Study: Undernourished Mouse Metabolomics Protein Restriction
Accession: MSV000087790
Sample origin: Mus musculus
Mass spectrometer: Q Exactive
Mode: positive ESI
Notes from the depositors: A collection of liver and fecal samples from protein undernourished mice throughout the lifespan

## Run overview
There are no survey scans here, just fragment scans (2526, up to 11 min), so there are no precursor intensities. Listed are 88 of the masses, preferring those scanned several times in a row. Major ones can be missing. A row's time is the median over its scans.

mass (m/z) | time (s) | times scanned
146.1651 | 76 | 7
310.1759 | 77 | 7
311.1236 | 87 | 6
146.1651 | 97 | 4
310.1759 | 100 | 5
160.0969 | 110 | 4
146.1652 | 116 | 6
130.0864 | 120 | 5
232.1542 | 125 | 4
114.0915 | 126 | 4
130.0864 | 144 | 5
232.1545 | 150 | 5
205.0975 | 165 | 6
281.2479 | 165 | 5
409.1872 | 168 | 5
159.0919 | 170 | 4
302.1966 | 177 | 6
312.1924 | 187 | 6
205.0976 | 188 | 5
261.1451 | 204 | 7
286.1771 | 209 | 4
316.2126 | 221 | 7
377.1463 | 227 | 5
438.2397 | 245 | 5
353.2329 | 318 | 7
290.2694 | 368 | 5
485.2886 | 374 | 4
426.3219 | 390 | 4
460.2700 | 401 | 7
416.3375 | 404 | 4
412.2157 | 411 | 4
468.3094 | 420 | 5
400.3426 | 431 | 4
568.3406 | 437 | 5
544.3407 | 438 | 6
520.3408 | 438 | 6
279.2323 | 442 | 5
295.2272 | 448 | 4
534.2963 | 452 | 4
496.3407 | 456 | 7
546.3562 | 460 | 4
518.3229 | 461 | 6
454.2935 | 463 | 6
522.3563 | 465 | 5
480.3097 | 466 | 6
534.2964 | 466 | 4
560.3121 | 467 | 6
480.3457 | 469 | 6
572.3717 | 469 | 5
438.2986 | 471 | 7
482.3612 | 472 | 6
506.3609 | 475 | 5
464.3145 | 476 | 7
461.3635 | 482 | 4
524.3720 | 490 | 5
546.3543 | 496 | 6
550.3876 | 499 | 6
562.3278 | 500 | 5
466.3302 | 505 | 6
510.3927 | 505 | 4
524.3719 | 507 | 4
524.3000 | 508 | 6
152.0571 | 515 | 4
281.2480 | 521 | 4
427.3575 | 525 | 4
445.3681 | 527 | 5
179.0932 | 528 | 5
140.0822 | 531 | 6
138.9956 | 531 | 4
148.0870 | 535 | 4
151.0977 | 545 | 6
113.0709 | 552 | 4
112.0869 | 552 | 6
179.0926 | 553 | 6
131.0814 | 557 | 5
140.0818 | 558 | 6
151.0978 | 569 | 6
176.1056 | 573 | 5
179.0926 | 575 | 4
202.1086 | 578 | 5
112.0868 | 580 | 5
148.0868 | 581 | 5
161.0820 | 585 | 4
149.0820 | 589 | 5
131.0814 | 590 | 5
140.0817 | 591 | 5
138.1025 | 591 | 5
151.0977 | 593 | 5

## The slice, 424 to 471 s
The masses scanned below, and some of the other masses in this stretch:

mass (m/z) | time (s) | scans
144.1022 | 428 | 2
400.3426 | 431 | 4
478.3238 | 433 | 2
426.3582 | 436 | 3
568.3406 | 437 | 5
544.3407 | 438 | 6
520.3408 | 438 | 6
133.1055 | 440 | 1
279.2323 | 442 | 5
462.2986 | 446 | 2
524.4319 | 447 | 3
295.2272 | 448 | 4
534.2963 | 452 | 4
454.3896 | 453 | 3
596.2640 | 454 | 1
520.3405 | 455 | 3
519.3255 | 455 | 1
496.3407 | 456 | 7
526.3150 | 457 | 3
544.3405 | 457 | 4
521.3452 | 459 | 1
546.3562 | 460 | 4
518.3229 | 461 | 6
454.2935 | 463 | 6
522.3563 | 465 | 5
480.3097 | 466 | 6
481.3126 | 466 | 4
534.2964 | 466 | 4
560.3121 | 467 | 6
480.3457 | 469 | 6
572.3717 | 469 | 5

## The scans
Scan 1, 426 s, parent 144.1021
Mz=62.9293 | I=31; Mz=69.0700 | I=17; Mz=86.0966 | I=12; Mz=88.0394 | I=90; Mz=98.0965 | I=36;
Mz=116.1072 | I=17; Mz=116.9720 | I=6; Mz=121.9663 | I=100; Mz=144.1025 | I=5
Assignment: Best ion formula, uncertain: C7H14NO2+.
Assigned peaks:
69.0700 = C5H9+
86.0966 = C5H12N+
88.0394 = C3H6NO2+
98.0965 = C6H12N+
116.1072 = C6H14NO+
144.1025 = precursor

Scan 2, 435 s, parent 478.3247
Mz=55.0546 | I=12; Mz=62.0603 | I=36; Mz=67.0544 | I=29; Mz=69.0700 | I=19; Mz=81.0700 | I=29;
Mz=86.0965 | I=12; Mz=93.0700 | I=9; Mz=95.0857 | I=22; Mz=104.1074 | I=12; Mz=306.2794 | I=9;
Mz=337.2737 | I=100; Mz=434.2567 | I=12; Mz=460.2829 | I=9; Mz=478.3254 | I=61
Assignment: Small ions: 104.1074 C5H14NO+, 95.0857 C7H11+, 93.0700 C7H9+, 86.0965 C5H12N+, 81.0700 C6H9+, 69.0700 C5H9+, 67.0544 C5H7+, 62.0603 C2H8NO+, 55.0546 C4H7+. No formula scored well. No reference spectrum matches.

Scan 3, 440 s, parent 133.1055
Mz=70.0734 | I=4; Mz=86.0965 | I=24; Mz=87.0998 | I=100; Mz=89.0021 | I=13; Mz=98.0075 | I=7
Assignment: Composition C6H14NO2+; not identified further. What was isolated is the M+1 isotope of that ion.

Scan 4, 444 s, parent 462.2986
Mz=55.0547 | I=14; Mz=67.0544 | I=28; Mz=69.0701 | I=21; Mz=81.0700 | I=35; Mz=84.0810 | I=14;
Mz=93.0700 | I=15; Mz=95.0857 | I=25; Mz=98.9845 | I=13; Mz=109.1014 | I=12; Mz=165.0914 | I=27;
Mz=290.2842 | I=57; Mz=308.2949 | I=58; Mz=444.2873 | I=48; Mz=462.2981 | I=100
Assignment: Likely the lipid LPE O-18:3 (C23H44NO6P, [M+H]+).
Assigned peaks:
55.0547 = C4H7+
67.0544 = C5H7+
69.0701 = C5H9+
81.0700 = C6H9+
84.0810 = C5H10N+
93.0700 = C7H9+
95.0857 = C7H11+
98.9845 = H4O4P+
109.1014 = C8H13+
165.0914 = C10H13O2+
290.2842 = C20H36N+
308.2949 = C20H38NO+
444.2873 = C23H43NO5P+
462.2981 = precursor

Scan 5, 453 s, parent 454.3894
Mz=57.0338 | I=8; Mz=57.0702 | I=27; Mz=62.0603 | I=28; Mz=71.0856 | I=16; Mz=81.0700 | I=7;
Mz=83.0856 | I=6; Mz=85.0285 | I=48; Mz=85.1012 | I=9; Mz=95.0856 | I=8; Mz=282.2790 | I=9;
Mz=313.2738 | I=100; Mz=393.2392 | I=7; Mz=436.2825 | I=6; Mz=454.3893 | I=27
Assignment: Composition C27H52NO4+; not identified further. Likely class: Fatty Acyls. A better scan would help confirm this.
Assigned peaks:
57.0338 = C3H5O+
57.0702 = C4H9+
62.0603 = C2H8NO+
71.0856 = C5H11+
81.0700 = C6H9+
83.0856 = C6H11+
85.0285 = C4H5O2+
85.1012 = C6H13+
95.0856 = C7H11+
282.2790 = C18H36NO+
313.2738 = C19H37O3+
454.3893 = precursor

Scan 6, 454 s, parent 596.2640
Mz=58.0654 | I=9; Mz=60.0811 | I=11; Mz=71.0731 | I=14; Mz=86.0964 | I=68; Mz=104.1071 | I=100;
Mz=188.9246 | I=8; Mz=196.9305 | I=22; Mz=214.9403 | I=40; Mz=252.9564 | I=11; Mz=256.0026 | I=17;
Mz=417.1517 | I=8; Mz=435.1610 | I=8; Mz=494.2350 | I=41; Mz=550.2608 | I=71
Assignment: Small ions: 104.1071 C5H14NO+, 86.0964 C5H12N+, 60.0811 C3H10N+, 58.0654 C3H8N+. Commonly read as 104.1071 (choline), 86.0964 (leucine or isoleucine immonium), though other structures fit. No formula scored well. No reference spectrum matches.

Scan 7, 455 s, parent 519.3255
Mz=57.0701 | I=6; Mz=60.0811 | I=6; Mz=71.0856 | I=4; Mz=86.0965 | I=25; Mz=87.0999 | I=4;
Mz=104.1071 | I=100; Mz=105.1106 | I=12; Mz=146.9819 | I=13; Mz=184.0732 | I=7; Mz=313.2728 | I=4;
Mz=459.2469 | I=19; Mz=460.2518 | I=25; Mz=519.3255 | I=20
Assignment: Tentatively the lipid LPC 16:0 (C24H50NO7P, [M+Na]+). What was isolated is the M+1 isotope of that ion.

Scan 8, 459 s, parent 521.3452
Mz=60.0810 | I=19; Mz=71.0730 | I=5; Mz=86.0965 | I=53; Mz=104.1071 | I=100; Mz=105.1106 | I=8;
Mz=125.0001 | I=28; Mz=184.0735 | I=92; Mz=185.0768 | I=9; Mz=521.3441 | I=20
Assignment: Likely formula C26H50NO7P ([M+H]+, ion C26H51NO7P+). What was isolated is the M+1 isotope of that ion.

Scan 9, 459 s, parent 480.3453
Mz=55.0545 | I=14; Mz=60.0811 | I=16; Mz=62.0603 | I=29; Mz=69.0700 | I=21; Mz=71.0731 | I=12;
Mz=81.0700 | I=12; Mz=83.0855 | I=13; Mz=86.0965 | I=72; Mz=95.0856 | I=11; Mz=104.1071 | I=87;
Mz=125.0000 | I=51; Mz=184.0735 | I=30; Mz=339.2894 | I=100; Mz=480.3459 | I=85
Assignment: Likely the lipid LPC O-16:1 (C24H50NO6P, [M+H]+).
Assigned peaks:
55.0545 = C4H7+
60.0811 = C3H10N+
62.0603 = C2H8NO+
69.0700 = C5H9+
81.0700 = C6H9+
83.0855 = C6H11+
86.0965 = C5H12N+
95.0856 = C7H11+
104.1071 = C5H14NO+
125.0000 = C2H6O4P+
184.0735 = C5H15NO4P+
339.2894 = C21H39O3+
480.3459 = precursor

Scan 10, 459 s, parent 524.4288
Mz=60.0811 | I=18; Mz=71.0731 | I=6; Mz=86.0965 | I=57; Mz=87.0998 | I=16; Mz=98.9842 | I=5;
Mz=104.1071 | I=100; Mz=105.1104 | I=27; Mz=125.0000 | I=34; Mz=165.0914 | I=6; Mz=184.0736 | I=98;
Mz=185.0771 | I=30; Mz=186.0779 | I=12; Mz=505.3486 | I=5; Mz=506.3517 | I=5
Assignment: Small ions: 104.1071 C5H14NO+, 86.0965 C5H12N+, 60.0811 C3H10N+. Commonly read as 104.1071 (choline), though other structures fit. No formula scored well. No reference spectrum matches.

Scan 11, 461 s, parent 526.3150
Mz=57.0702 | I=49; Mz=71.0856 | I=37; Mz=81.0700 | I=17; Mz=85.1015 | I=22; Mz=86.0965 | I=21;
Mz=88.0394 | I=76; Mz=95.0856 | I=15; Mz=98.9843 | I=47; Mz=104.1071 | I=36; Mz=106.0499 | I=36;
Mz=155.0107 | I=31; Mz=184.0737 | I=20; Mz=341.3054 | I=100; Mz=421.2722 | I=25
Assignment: Tentatively the lipid LPS 18:0 (C24H48NO9P, [M+H]+).
Assigned peaks:
57.0702 = C4H9+
71.0856 = C5H11+
81.0700 = C6H9+
85.1015 = C6H13+
86.0965 = C5H12N+
88.0394 = C3H6NO2+
95.0856 = C7H11+
98.9843 = H4O4P+
104.1071 = C5H14NO+
106.0499 = C3H8NO3+
155.0107 = C3H8O5P+
184.0737 = C5H15NO4P+
341.3054 = C21H41O3+
421.2722 = C21H42O6P+

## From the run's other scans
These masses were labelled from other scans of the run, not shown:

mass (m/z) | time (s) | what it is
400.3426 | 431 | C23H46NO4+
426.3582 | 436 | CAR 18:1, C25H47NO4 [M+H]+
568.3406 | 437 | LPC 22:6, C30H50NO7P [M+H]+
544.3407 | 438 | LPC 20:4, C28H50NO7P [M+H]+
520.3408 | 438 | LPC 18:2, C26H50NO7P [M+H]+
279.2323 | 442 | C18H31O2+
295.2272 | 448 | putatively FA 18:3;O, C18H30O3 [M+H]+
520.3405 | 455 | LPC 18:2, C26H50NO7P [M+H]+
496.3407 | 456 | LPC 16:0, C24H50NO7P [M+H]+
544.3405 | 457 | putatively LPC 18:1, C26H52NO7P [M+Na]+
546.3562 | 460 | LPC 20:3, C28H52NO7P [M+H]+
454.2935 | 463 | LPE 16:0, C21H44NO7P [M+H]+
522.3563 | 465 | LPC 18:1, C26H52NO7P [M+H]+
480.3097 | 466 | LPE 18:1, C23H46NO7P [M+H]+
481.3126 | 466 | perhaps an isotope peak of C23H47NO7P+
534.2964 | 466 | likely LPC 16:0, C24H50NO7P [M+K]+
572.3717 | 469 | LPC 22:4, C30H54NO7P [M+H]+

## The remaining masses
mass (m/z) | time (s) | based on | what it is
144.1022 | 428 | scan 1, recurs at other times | tentatively C7H14NO2+ (perhaps background, or a peak's tail)
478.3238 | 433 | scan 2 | unlabelled
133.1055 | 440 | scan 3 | perhaps an isotope peak of C6H14NO2+
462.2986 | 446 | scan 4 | likely LPE O-18:3, C23H44NO6P [M+H]+
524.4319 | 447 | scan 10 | unlabelled
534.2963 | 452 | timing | probably [M+K]+ of the molecule that gives 496.3407 (LPC 16:0)
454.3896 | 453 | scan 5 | probably C27H52NO4+
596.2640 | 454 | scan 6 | unlabelled
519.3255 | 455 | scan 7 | perhaps an isotope peak of C24H50NNaO7P+
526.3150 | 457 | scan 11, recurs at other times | tentatively LPS 18:0, C24H48NO9P [M+H]+ (perhaps background, or a peak's tail)
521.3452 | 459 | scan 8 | perhaps an isotope peak of C26H51NO7P+
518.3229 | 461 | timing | probably [M+Na]+ of the molecule that gives 496.3407 (LPC 16:0)
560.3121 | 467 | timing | probably [M+K]+ of the molecule that gives 522.3563 (LPC 18:1)
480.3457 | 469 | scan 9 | likely LPC O-16:1, C24H50NO6P [M+H]+

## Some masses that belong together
- At 456 s, 3 masses probably come from one molecule, LPC 16:0 (C24H50NO7P): 496.3407 [M+H]+, 518.3229 [M+Na]+ and 534.2963 [M+K]+.
- At 465 s, 2 masses probably come from one molecule, LPC 18:1 (C26H52NO7P): 522.3563 [M+H]+ and 560.3121 [M+K]+.